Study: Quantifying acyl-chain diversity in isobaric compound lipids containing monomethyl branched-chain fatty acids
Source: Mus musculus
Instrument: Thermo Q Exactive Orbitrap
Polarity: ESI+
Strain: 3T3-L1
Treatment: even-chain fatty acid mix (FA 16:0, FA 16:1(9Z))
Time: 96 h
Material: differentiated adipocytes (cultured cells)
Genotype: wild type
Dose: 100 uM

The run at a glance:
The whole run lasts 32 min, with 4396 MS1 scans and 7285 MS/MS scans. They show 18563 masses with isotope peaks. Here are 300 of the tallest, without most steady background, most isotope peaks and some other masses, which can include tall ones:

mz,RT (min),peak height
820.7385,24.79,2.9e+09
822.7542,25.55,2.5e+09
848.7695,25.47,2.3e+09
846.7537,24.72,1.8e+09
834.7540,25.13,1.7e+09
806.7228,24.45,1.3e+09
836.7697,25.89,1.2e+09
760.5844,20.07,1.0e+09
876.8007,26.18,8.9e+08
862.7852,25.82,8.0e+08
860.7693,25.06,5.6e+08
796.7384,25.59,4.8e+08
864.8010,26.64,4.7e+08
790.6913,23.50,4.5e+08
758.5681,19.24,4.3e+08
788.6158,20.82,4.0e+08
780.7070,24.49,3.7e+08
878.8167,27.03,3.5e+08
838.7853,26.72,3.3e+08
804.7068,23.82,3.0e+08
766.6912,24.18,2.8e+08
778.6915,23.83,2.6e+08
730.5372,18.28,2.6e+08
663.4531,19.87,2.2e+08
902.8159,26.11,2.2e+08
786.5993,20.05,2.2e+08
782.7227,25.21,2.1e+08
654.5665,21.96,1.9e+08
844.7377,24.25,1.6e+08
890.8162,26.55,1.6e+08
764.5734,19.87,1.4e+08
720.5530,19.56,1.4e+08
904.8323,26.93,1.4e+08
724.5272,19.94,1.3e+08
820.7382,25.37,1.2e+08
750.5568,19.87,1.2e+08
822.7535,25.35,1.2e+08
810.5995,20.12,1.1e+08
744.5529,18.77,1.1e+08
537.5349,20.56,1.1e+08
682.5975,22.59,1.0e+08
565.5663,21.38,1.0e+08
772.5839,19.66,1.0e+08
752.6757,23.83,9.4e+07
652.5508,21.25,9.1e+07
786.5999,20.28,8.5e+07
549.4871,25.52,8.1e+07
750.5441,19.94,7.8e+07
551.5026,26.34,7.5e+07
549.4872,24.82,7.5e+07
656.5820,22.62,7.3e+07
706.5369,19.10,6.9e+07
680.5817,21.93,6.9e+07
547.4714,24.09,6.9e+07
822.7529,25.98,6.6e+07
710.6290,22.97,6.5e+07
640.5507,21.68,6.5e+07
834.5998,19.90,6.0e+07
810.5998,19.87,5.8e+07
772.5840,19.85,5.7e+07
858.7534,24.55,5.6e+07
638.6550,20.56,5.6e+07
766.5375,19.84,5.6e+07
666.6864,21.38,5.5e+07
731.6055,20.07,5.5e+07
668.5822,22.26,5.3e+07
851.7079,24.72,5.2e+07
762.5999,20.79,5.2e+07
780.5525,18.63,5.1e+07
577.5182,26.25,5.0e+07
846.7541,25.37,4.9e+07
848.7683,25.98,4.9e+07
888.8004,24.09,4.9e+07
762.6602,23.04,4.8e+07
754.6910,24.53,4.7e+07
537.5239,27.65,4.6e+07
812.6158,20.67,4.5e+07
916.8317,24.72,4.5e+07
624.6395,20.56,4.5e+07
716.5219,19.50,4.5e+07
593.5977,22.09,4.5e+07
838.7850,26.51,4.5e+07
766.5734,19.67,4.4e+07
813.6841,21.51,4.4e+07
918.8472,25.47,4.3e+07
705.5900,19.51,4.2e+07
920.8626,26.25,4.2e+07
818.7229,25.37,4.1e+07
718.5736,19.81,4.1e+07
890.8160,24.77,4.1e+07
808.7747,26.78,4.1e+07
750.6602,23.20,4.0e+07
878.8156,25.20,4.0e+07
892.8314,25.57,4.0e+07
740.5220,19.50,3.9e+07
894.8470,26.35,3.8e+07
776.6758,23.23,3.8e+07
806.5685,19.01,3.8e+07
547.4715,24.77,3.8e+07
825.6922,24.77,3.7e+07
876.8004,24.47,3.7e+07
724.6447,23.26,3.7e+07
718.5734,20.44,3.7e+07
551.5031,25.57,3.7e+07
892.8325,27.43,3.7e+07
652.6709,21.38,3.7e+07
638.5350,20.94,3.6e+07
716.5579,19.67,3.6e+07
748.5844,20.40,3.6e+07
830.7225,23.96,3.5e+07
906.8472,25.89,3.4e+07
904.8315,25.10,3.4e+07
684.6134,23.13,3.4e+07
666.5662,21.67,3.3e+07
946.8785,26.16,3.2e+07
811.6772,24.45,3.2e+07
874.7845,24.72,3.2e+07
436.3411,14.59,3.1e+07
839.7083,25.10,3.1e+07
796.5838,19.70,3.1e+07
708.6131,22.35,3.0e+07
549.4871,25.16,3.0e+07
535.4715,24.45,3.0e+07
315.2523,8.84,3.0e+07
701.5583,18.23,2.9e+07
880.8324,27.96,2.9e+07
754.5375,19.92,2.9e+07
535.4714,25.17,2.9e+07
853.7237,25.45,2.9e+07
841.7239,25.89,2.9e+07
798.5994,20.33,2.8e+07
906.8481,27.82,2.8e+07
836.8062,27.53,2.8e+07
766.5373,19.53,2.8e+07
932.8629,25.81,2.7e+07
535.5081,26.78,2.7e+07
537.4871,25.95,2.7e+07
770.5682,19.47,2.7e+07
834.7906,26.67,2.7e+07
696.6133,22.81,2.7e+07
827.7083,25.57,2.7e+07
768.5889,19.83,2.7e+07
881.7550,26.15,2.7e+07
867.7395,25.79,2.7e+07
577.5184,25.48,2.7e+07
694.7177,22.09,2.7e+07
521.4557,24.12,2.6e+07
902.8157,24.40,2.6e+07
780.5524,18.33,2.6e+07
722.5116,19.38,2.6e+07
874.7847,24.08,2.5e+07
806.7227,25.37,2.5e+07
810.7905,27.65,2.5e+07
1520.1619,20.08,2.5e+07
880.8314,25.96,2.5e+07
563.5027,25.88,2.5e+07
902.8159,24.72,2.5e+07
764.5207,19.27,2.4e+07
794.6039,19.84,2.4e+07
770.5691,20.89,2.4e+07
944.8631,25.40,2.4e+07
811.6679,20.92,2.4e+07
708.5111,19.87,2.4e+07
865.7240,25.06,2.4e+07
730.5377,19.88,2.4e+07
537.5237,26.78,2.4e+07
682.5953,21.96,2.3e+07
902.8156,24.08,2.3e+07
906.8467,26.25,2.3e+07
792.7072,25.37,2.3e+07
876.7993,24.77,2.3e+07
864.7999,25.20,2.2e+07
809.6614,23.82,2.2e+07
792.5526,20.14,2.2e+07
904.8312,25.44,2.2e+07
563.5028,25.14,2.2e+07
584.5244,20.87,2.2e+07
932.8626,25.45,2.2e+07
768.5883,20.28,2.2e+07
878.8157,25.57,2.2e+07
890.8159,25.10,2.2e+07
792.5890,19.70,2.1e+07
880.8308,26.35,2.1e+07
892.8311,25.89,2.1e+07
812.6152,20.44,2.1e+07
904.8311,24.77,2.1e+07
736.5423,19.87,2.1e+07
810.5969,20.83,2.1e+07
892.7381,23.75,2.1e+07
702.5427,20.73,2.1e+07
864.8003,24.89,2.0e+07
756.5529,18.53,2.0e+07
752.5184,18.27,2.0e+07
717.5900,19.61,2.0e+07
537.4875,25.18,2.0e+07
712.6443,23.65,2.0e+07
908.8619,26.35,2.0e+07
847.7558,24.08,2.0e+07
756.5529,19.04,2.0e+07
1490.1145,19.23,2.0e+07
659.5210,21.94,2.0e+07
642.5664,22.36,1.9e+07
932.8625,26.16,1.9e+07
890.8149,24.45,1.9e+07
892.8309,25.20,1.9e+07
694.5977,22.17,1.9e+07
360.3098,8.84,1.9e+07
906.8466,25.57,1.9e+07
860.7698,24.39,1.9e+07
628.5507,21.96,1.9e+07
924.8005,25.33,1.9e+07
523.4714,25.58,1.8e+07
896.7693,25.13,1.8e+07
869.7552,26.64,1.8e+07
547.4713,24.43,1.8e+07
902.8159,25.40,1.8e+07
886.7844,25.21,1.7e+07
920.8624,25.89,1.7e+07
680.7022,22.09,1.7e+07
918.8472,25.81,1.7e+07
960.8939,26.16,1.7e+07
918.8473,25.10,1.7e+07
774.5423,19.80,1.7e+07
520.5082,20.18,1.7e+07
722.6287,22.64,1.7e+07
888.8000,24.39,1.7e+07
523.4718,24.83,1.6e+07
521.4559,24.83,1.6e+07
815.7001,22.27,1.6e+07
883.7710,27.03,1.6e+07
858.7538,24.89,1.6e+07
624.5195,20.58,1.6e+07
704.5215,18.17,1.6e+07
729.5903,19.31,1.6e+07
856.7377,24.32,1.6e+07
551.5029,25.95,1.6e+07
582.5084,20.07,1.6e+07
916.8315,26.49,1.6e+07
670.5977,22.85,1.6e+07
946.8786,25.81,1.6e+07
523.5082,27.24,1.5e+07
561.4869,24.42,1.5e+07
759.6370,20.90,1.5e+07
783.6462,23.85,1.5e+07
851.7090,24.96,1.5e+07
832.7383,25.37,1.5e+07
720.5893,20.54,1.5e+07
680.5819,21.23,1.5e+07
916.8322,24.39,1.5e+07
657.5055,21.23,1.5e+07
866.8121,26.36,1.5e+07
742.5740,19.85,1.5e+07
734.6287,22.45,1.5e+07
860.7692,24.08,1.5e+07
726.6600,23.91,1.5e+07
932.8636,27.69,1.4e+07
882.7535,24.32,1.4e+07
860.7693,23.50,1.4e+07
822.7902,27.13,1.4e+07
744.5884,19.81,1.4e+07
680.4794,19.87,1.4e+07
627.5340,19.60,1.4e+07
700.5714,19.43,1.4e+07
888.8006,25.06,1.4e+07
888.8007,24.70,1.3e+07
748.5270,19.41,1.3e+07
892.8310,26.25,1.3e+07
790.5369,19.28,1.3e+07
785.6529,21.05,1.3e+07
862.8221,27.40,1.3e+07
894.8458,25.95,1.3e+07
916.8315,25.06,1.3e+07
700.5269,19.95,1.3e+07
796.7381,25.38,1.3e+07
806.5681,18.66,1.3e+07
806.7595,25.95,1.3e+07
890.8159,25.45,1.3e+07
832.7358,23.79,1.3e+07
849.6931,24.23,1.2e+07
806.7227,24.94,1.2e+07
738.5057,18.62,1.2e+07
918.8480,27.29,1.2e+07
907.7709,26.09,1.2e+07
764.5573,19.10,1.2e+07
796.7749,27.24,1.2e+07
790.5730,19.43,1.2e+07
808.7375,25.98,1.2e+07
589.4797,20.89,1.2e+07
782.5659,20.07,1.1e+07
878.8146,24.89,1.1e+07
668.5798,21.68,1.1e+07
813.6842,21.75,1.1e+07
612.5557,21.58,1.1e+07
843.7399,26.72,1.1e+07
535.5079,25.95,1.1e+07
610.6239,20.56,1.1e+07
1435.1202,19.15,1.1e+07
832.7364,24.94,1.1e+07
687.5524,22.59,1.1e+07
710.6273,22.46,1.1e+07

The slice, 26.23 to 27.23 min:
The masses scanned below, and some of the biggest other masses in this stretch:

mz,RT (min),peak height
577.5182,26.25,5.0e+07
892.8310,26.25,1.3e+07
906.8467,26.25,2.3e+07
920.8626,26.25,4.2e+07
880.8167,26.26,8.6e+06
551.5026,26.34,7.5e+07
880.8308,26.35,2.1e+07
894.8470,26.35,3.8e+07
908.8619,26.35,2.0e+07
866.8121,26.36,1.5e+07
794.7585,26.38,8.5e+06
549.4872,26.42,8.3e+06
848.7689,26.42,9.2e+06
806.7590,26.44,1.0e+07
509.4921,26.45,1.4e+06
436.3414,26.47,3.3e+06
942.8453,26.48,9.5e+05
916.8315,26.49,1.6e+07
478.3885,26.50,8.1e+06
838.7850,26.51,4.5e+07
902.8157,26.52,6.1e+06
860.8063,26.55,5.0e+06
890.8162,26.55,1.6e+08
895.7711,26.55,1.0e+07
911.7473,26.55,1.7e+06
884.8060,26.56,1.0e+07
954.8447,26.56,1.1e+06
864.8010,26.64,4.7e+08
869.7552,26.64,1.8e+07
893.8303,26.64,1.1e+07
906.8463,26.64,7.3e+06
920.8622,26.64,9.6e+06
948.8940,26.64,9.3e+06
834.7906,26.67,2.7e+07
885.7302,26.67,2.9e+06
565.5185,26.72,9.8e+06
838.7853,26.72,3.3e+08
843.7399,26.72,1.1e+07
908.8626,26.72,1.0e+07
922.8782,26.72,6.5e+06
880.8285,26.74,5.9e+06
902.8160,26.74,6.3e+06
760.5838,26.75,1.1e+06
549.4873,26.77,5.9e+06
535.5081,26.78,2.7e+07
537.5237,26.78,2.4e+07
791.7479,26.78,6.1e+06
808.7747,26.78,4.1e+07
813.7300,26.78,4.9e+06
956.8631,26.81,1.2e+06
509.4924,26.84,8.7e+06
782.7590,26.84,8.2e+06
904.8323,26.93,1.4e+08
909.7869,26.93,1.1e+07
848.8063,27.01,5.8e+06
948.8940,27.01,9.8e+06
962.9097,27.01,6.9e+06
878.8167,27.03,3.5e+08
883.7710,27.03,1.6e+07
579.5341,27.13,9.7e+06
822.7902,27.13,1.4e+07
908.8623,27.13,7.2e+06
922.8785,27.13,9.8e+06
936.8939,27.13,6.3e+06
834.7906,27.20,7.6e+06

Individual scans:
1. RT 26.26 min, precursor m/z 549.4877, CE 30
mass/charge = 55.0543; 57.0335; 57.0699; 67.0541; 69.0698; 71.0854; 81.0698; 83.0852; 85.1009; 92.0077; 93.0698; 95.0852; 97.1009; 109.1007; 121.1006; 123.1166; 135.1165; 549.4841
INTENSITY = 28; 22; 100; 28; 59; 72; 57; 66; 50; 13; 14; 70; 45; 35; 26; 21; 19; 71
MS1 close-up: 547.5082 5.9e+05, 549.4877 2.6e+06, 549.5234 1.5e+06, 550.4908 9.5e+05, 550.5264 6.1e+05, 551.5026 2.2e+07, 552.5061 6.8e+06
Composition C35H65O4+; not identified further. Estimated probability 1.00. Likely class: Glycerolipids.
Annotated peaks:
  55.0543 = C4H7+
  57.0335 = C3H5O+
  57.0699 = C4H9+
  67.0541 = C5H7+
  69.0698 = C5H9+
  71.0854 = C5H11+
  81.0698 = C6H9+
  83.0852 = C6H11+
  85.1009 = C6H13+
  93.0698 = C7H9+
  95.0852 = C7H11+
  97.1009 = C7H13+
  109.1007 = C8H13+
  121.1006 = C9H13+
  123.1166 = C9H15+
  135.1165 = C10H15+
  549.4841 = C35H65O4+ precursor

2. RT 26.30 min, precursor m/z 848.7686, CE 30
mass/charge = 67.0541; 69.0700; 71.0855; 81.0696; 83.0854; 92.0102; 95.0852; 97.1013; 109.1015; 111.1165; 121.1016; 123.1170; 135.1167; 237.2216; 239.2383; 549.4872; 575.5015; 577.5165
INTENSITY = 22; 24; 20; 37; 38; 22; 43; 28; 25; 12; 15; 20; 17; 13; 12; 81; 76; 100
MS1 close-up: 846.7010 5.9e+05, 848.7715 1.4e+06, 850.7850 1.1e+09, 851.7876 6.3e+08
triacylglycerol; TG 50:2; C53H98O6; [M+NH4]+. Only the total of carbons and double bonds is known.
Annotated peaks:
  67.0541 = C5H7+
  69.0700 = C5H9+
  71.0855 = C5H11+
  81.0696 = C6H9+
  83.0854 = C6H11+
  95.0852 = C7H11+
  97.1013 = C7H13+
  109.1015 = C8H13+
  111.1165 = C8H15+
  121.1016 = C9H13+
  123.1170 = C9H15+
  135.1167 = C10H15+
  237.2216 = C16H29O+
  549.4872 = C35H65O4+
  575.5015 = C37H67O4+
  577.5165 = C37H69O4+

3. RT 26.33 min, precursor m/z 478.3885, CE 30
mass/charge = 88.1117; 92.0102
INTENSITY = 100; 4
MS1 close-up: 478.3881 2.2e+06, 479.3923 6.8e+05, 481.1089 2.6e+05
Composition C29H52NO4+; not identified further. Estimated probability 0.92. Likely class: Steroids and steroid derivatives.
Annotated peaks:
  88.1117 = C5H14N+

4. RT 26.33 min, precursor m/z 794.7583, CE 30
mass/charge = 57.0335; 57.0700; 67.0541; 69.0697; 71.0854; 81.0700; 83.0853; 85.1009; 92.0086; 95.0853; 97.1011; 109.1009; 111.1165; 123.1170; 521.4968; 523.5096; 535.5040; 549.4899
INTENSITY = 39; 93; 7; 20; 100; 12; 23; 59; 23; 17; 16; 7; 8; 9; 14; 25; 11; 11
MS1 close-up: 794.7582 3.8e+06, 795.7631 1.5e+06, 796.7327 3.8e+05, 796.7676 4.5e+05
C50H100NO5+; most likely C50H96O5 as [M+NH4]+. No structure assigned. Estimated probability 0.99. Likely class: Glycerolipids.
Annotated peaks:
  57.0335 = C3H5O+
  57.0700 = C4H9+
  67.0541 = C5H7+
  69.0697 = C5H9+
  71.0854 = C5H11+
  81.0700 = C6H9+
  83.0853 = C6H11+
  85.1009 = C6H13+
  95.0853 = C7H11+
  97.1011 = C7H13+
  109.1009 = C8H13+
  111.1165 = C8H15+
  123.1170 = C9H15+

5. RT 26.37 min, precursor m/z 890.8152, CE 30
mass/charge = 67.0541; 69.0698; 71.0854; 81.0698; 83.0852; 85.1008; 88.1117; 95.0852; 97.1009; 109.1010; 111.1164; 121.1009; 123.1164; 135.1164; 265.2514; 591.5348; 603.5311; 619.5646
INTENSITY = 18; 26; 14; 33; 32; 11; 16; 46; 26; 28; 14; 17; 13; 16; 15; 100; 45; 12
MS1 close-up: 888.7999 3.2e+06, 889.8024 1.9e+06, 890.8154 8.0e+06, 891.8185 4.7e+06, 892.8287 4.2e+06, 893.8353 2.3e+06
Composition C56H108NO6+; not identified further. Estimated probability 1.00. Likely class: Glycerolipids.
Annotated peaks:
  67.0541 = C5H7+
  69.0698 = C5H9+
  71.0854 = C5H11+
  81.0698 = C6H9+
  83.0852 = C6H11+
  85.1008 = C6H13+
  95.0852 = C7H11+
  97.1009 = C7H13+
  109.1010 = C8H13+
  111.1164 = C8H15+
  121.1009 = C9H13+
  123.1164 = C9H15+
  135.1164 = C10H15+
  265.2514 = C18H33O+
  591.5348 = C38H71O4+
  603.5311 = C39H71O4+
  619.5646 = C40H75O4+

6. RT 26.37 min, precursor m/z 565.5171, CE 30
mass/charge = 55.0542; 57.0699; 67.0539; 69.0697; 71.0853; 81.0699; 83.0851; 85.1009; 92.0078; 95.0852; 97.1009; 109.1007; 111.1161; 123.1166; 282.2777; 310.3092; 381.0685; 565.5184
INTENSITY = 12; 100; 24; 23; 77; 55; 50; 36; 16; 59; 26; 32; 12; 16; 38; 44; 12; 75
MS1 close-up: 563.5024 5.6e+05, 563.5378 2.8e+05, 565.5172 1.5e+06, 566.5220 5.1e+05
Tentative composition C36H69O4+.
Annotated peaks:
  55.0542 = C4H7+
  57.0699 = C4H9+
  67.0539 = C5H7+
  69.0697 = C5H9+
  71.0853 = C5H11+
  81.0699 = C6H9+
  83.0851 = C6H11+
  85.1009 = C6H13+
  95.0852 = C7H11+
  97.1009 = C7H13+
  109.1007 = C8H13+
  111.1161 = C8H15+
  123.1166 = C9H15+
  565.5184 = C36H69O4+ precursor

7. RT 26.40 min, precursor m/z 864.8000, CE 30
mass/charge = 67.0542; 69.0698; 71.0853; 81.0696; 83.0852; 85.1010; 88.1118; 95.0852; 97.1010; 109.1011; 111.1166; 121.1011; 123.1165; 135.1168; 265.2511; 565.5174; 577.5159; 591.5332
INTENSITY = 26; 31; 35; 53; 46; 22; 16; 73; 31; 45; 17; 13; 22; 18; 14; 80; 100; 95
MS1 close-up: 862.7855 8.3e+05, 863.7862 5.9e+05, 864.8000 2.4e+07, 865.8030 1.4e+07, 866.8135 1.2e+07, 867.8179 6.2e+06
Composition C54H106NO6+; not identified further. Estimated probability 1.00. Likely class: Glycerolipids.
Annotated peaks:
  67.0542 = C5H7+
  69.0698 = C5H9+
  71.0853 = C5H11+
  81.0696 = C6H9+
  83.0852 = C6H11+
  85.1010 = C6H13+
  95.0852 = C7H11+
  97.1010 = C7H13+
  109.1011 = C8H13+
  111.1166 = C8H15+
  121.1011 = C9H13+
  123.1165 = C9H15+
  135.1168 = C10H15+
  265.2511 = C18H33O+
  565.5174 = C36H69O4+
  577.5159 = C37H69O4+
  591.5332 = C38H71O4+

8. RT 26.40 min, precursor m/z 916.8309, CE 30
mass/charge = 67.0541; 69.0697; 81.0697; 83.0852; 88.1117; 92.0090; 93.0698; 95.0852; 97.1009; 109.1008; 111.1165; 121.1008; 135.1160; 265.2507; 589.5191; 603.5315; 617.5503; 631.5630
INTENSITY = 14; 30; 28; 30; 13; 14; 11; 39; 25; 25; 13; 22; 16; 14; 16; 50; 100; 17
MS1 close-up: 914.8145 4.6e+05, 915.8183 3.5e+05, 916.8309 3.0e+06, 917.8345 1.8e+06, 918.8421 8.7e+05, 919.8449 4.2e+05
Tentative composition C58H110NO6+.
Annotated peaks:
  67.0541 = C5H7+
  69.0697 = C5H9+
  81.0697 = C6H9+
  83.0852 = C6H11+
  93.0698 = C7H9+
  95.0852 = C7H11+
  97.1009 = C7H13+
  109.1008 = C8H13+
  111.1165 = C8H15+
  121.1008 = C9H13+
  135.1160 = C10H15+
  589.5191 = C38H69O4+
  603.5315 = C39H71O4+
  617.5503 = C40H73O4+
  631.5630 = C41H75O4+

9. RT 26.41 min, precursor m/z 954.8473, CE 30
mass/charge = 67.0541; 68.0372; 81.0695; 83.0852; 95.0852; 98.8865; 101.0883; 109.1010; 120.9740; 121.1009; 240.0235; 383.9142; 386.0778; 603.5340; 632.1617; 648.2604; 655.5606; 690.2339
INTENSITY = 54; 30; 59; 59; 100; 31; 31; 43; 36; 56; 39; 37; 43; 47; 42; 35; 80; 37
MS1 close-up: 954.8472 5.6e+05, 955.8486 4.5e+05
Level 3: TG 58:5 | C61H108O6 | [M+NH4]+.
Annotated peaks:
  67.0541 = C5H7+
  81.0695 = C6H9+
  83.0852 = C6H11+
  95.0852 = C7H11+
  109.1010 = C8H13+
  121.1009 = C9H13+
  603.5340 = C39H71O4+

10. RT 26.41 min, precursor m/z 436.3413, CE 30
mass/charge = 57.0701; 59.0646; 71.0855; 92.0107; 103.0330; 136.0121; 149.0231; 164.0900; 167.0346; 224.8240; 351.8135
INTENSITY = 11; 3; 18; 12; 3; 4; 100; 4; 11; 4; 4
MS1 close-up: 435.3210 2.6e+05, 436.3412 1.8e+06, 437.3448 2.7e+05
C26H46NO4+; most likely C26H42O4 as [M+NH4]+. No structure assigned. Estimated probability 0.91. Likely class: Benzene and substituted derivatives.
Annotated peaks:
  57.0701 = C4H9+
  71.0855 = C5H11+
  149.0231 = C8H5O3+
Ranked candidates for C26H42O4 [M+NH4]+:
  11% Dinonyl phthalate, CCCCCCCCCOC(=O)c1ccccc1C(=O)OCCCCCCCCC
  5% Octyl decyl phthalate, CCCCCCCCCCOC(=O)c1ccccc1C(=O)OCCCCCCCC
  4% 1-O-heptyl 2-O-undecyl benzene-1,2-dicarboxylate, CCCCCCCCCCCOC(=O)c1ccccc1C(=O)OCCCCCCC
  3% bis(2-ethylheptyl) benzene-1,2-dicarboxylate, CCCCCC(CC)COC(=O)c1ccccc1C(=O)OCC(CC)CCCCC
  77% other

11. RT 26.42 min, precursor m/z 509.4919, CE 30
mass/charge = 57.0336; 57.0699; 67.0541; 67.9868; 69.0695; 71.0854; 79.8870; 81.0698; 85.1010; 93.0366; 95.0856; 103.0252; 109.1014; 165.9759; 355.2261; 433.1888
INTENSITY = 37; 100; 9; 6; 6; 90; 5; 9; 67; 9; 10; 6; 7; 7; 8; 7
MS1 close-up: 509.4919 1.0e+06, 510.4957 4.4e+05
Tentative composition C33H65O3+. Estimated probability 0.80.
Annotated peaks:
  57.0336 = C3H5O+
  57.0699 = C4H9+
  67.0541 = C5H7+
  69.0695 = C5H9+
  71.0854 = C5H11+
  81.0698 = C6H9+
  85.1010 = C6H13+
  95.0856 = C7H11+
  109.1014 = C8H13+

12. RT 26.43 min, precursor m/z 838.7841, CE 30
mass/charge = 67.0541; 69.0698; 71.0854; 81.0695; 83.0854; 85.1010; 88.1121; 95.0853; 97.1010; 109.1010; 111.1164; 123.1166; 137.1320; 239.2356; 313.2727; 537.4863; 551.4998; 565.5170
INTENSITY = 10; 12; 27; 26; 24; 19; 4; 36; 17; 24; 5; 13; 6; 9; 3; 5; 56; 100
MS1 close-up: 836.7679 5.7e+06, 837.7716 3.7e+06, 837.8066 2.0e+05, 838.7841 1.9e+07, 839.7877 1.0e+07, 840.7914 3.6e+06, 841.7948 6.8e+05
triacylglycerol; TG 49:0; C52H100O6; [M+NH4]+.
Annotated peaks:
  67.0541 = C5H7+
  69.0698 = C5H9+
  71.0854 = C5H11+
  81.0695 = C6H9+
  83.0854 = C6H11+
  85.1010 = C6H13+
  95.0853 = C7H11+
  97.1010 = C7H13+
  109.1010 = C8H13+
  111.1164 = C8H15+
  123.1166 = C9H15+
  137.1320 = C10H17+
  239.2356 = C16H31O+
  537.4863 = C34H65O4+
  565.5170 = C36H69O4+

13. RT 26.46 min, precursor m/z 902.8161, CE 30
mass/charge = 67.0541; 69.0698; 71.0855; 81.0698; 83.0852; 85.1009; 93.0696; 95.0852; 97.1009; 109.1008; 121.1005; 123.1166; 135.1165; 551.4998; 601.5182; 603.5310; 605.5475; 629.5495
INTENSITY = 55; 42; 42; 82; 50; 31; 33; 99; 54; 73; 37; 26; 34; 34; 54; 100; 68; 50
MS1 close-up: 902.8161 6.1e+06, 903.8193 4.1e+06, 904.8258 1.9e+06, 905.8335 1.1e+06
C57H108NO6+; most likely C57H104O6 as [M+NH4]+. No structure assigned. Estimated probability 0.95. Likely class: Glycerolipids.
Annotated peaks:
  67.0541 = C5H7+
  69.0698 = C5H9+
  71.0855 = C5H11+
  81.0698 = C6H9+
  83.0852 = C6H11+
  85.1009 = C6H13+
  93.0696 = C7H9+
  95.0852 = C7H11+
  97.1009 = C7H13+
  109.1008 = C8H13+
  121.1005 = C9H13+
  123.1166 = C9H15+
  135.1165 = C10H15+
  601.5182 = C39H69O4+
  603.5310 = C39H71O4+
  605.5475 = C39H73O4+
  629.5495 = C41H73O4+

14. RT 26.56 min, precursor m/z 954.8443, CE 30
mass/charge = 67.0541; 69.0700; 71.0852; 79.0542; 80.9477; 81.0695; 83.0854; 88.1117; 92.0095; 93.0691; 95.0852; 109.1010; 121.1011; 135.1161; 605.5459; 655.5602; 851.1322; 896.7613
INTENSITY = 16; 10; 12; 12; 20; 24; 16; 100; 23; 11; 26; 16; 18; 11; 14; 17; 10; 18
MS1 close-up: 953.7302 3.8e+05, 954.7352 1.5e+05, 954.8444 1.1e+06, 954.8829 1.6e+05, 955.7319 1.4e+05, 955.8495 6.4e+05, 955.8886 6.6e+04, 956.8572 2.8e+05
Composition C61H112NO6+; not identified further. Estimated probability 0.97. Likely class: Glycerolipids. A better scan would help confirm this.
Annotated peaks:
  67.0541 = C5H7+
  69.0700 = C5H9+
  71.0852 = C5H11+
  79.0542 = C6H7+
  81.0695 = C6H9+
  83.0854 = C6H11+
  93.0691 = C7H9+
  95.0852 = C7H11+
  109.1010 = C8H13+
  121.1011 = C9H13+
  135.1161 = C10H15+

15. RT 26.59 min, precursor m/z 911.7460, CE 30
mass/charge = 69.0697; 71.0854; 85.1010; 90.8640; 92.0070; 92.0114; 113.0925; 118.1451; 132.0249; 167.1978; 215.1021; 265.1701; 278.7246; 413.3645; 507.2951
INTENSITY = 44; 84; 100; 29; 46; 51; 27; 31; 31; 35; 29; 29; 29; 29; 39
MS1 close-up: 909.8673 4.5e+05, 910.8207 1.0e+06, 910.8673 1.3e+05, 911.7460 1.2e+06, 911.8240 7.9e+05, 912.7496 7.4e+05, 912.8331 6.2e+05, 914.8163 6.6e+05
This mass peaks at the same time as that of scan 5, and together they fit one molecule, C56H104O6, as [M+NH4]+ there and [M+K]+ here. The ion is then C56H104KO6+.

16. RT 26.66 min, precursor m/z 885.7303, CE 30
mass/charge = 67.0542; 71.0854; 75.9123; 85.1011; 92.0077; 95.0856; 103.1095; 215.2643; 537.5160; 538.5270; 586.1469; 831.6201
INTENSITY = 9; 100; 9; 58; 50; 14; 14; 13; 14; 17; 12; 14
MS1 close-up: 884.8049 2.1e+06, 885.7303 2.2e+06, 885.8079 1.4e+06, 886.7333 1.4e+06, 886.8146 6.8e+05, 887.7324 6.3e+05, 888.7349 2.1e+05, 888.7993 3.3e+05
This mass peaks at the same time as that of scan 7, and the two masses fit one molecule, C54H102O6, as [M+NH4]+ there and [M+K]+ here. That would make the ion C54H102KO6+.
Annotated peaks:
  67.0542 = C5H7+
  71.0854 = C5H11+
  85.1011 = C6H13+
  95.0856 = C7H11+

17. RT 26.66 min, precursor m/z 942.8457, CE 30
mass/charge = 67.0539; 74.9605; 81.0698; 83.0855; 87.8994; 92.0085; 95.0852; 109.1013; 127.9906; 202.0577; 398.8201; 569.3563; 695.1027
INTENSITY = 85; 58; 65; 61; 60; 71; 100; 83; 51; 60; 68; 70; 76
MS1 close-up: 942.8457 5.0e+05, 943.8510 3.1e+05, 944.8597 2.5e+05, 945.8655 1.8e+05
Tentative composition C58H113NNaO6+. This ion alone may not settle the call.

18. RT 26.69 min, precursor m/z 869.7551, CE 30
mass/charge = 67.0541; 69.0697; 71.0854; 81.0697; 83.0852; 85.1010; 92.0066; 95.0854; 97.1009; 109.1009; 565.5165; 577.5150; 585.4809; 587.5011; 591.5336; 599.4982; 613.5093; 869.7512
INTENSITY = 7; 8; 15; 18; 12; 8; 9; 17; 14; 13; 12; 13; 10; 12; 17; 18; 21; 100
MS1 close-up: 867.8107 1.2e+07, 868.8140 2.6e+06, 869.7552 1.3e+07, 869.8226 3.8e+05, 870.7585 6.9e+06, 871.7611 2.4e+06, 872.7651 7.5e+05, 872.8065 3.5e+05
This mass peaks at the same time as that of scan 7, and the two masses fit one molecule, C54H102O6, as [M+NH4]+ there and [M+Na]+ here. That would make the ion C54H102NaO6+.
Annotated peaks:
  67.0541 = C5H7+
  69.0697 = C5H9+
  71.0854 = C5H11+
  81.0697 = C6H9+
  83.0852 = C6H11+
  85.1010 = C6H13+
  95.0854 = C7H11+
  97.1009 = C7H13+
  109.1009 = C8H13+
  577.5150 = C35H70NaO4+
  591.5336 = C38H71O4+
  599.4982 = C37H68NaO4+
  869.7512 = C54H102NaO6+ precursor

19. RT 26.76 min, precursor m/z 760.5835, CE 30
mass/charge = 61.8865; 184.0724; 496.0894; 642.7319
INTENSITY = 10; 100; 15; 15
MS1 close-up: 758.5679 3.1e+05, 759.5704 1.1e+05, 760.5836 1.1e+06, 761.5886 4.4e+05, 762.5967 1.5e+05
C42H83NO8P+; most likely C42H82NO8P as [M+H]+. No structure assigned. Estimated probability 0.82. Likely class: Glycerophospholipids.
Annotated peaks:
  184.0724 = C5H15NO4P+

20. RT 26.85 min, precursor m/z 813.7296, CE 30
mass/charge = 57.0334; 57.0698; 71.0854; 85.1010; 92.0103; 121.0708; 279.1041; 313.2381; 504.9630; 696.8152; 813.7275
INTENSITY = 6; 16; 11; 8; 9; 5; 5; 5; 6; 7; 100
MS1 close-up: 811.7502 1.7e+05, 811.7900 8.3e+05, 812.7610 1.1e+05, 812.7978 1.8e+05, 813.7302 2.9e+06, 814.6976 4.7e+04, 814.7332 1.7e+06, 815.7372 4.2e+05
Tentative composition C51H98NaO5+.
Annotated peaks:
  57.0334 = C3H5O+
  57.0698 = C4H9+
  71.0854 = C5H11+
  85.1010 = C6H13+
  813.7275 = C51H98NaO5+ precursor

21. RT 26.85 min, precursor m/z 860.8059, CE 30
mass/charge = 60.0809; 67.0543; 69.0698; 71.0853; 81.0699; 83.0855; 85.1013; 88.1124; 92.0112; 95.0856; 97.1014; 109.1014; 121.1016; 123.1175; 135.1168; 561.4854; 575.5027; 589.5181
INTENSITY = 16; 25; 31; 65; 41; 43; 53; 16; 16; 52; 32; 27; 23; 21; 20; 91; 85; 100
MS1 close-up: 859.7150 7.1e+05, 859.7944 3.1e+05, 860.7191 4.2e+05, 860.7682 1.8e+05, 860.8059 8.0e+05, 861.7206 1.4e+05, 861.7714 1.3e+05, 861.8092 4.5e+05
Tentative composition C55H106NO5+.
Annotated peaks:
  67.0543 = C5H7+
  69.0698 = C5H9+
  71.0853 = C5H11+
  81.0699 = C6H9+
  83.0855 = C6H11+
  85.1013 = C6H13+
  95.0856 = C7H11+
  97.1014 = C7H13+
  109.1014 = C8H13+
  121.1016 = C9H13+
  135.1168 = C10H15+
  561.4854 = C36H65O4+
  575.5027 = C37H67O4+
  589.5181 = C38H69O4+

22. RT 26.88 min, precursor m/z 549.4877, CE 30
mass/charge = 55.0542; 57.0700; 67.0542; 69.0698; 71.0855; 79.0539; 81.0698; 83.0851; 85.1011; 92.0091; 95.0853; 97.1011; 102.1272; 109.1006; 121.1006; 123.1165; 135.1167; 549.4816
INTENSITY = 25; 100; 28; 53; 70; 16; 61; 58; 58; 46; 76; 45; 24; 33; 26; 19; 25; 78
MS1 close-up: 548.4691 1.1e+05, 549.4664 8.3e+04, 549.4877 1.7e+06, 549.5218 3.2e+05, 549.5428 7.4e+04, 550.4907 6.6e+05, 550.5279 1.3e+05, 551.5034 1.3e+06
Small ions: 135.1167 C10H15+, 123.1165 C9H15+, 121.1006 C9H13+, 109.1006 C8H13+, 102.1272 C6H16N+, 97.1011 C7H13+, 95.0853 C7H11+, 85.1011 C6H13+, 83.0851 C6H11+, 81.0698 C6H9+, 79.0539 C6H7+, 71.0855 C5H11+, 69.0698 C5H9+, 67.0542 C5H7+, 57.0700 C4H9+, 55.0542 C4H7+.

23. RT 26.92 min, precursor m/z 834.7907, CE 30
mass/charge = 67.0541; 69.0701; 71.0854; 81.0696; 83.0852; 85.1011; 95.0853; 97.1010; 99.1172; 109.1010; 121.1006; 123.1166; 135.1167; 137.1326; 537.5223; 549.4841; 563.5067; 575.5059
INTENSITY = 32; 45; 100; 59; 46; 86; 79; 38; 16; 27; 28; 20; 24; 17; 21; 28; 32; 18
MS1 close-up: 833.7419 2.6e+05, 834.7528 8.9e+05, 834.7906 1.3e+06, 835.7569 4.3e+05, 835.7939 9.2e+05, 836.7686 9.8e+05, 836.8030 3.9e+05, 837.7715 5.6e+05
Tentative composition C53H104NO5+.
Annotated peaks:
  67.0541 = C5H7+
  69.0701 = C5H9+
  71.0854 = C5H11+
  81.0696 = C6H9+
  83.0852 = C6H11+
  85.1011 = C6H13+
  95.0853 = C7H11+
  97.1010 = C7H13+
  99.1172 = C7H15+
  109.1010 = C8H13+
  121.1006 = C9H13+
  123.1166 = C9H15+
  135.1167 = C10H15+
  137.1326 = C10H17+
  537.5223 = C35H69O3+

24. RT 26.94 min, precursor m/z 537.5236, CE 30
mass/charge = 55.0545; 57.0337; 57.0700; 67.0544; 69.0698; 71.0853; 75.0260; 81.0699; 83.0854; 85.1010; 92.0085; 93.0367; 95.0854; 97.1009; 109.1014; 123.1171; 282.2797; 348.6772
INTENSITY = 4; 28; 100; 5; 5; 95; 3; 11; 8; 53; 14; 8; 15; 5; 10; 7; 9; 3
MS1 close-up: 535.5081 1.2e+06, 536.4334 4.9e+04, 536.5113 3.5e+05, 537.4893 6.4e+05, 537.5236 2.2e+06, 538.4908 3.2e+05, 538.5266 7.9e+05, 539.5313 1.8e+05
Tentative composition C35H69O3+. Estimated probability 0.60.
Annotated peaks:
  57.0337 = C3H5O+
  57.0700 = C4H9+
  67.0544 = C5H7+
  69.0698 = C5H9+
  71.0853 = C5H11+
  81.0699 = C6H9+
  83.0854 = C6H11+
  85.1010 = C6H13+
  95.0854 = C7H11+
  97.1009 = C7H13+
  109.1014 = C8H13+
  123.1171 = C9H15+

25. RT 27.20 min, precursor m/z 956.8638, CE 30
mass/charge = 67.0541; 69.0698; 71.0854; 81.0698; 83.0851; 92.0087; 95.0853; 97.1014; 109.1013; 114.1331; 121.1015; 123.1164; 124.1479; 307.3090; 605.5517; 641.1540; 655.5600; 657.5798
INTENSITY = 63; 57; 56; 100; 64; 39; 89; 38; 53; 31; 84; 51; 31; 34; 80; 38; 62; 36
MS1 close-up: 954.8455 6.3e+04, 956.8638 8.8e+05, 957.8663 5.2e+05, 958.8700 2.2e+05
Lipid: TG 58:4 (C61H110O6, [M+NH4]+). Sum composition; the individual chains are not resolved.
Annotated peaks:
  67.0541 = C5H7+
  69.0698 = C5H9+
  71.0854 = C5H11+
  81.0698 = C6H9+
  83.0851 = C6H11+
  95.0853 = C7H11+
  97.1014 = C7H13+
  109.1013 = C8H13+
  121.1015 = C9H13+
  123.1164 = C9H15+
  657.5798 = C43H77O4+

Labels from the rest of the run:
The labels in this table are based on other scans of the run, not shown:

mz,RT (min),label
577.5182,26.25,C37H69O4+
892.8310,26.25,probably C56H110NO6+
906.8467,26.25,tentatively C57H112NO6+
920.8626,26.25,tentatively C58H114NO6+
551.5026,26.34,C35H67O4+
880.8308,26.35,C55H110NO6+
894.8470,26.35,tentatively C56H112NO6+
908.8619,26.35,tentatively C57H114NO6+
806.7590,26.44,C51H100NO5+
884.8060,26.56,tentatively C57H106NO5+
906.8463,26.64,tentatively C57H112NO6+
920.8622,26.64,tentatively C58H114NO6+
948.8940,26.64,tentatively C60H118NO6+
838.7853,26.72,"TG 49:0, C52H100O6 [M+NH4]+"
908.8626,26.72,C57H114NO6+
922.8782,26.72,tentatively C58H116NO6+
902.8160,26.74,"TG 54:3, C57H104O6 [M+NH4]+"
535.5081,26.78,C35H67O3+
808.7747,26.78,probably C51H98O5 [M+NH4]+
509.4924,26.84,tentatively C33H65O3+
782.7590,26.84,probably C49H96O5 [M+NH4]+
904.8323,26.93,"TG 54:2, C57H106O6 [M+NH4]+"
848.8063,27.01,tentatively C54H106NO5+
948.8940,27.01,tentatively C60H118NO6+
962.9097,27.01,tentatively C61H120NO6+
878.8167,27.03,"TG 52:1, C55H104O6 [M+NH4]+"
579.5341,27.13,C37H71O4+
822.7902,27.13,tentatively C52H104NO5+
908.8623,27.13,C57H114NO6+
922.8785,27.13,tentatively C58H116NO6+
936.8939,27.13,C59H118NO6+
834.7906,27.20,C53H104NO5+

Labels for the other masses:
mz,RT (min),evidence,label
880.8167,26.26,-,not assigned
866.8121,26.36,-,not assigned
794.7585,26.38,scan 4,probably C50H96O5 [M+NH4]+
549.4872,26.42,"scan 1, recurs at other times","C35H65O4+ (perhaps background, or a peak's tail)"
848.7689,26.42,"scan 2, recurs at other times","TG 50:2, C53H98O6 [M+NH4]+ (perhaps background, or a peak's tail)"
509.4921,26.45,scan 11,tentatively C33H65O3+
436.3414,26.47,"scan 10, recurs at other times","probably C26H42O4 [M+NH4]+ (perhaps background, or a peak's tail)"
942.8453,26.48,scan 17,tentatively C58H113NNaO6+
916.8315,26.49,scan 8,tentatively C58H110NO6+
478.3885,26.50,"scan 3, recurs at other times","C29H52NO4+ (perhaps background, or a peak's tail)"
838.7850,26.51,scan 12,"TG 49:0, C52H100O6 [M+NH4]+"
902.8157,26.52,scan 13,probably C57H104O6 [M+NH4]+
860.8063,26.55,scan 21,tentatively C55H106NO5+
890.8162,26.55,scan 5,"C56H108NO6+, which with 895.7711 and 911.7473 fits [M+NH4]+ of C56H104O6"
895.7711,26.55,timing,probably [M+Na]+ of the molecule that gives 890.8162 (C56H104O6)
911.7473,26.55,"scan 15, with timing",probably [M+K]+ of the molecule that gives 890.8162 (C56H104O6)
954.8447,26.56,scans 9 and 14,"TG 58:5, C61H108O6 [M+NH4]+"
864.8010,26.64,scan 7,"C54H106NO6+, which with 869.7552 and 885.7302 fits [M+NH4]+ of C54H102O6"
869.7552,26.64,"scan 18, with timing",probably [M+Na]+ of the molecule that gives 864.8010 (C54H102O6)
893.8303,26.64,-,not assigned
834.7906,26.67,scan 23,tentatively C53H104NO5+
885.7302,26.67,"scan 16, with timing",probably [M+K]+ of the molecule that gives 864.8010 (C54H102O6)
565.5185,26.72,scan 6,tentatively C36H69O4+
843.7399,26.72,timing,probably [M+Na]+ of the molecule that gives 838.7853 (TG 49:0)
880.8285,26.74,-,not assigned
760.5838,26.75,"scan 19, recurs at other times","probably C42H82NO8P [M+H]+ (perhaps background, or a peak's tail)"
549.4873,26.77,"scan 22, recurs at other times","not assigned (perhaps background, or a peak's tail)"
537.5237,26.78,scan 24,tentatively C35H69O3+
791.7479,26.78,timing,probably [M+H]+ of the molecule that gives 808.7747 (C51H98O5)
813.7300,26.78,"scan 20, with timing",probably [M+Na]+ of the molecule that gives 808.7747 (C51H98O5)
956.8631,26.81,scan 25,"TG 58:4, C61H110O6 [M+NH4]+"
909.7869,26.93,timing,probably [M+Na]+ of the molecule that gives 904.8323 (TG 54:2)
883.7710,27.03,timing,probably [M+Na]+ of the molecule that gives 878.8167 (TG 52:1)

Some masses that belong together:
- At 26.55 min, 3 masses probably come from one molecule, C56H104O6: 890.8162 [M+NH4]+, 895.7711 [M+Na]+ and 911.7473 [M+K]+.
- At 26.64 min, 3 masses probably come from one molecule, C54H102O6: 864.8010 [M+NH4]+, 869.7552 [M+Na]+ and 885.7302 [M+K]+.
- At 26.72 min, 2 masses probably come from one molecule, TG 49:0 (C52H100O6): 838.7853 [M+NH4]+ and 843.7399 [M+Na]+.
- At 26.78 min, 3 masses probably come from one molecule, C51H98O5: 808.7747 [M+NH4]+, 791.7479 [M+H]+ and 813.7300 [M+Na]+.
- At 26.93 min, 2 masses probably come from one molecule, TG 54:2 (C57H106O6): 904.8323 [M+NH4]+ and 909.7869 [M+Na]+.
- At 27.03 min, 2 masses probably come from one molecule, TG 52:1 (C55H104O6): 878.8167 [M+NH4]+ and 883.7710 [M+Na]+.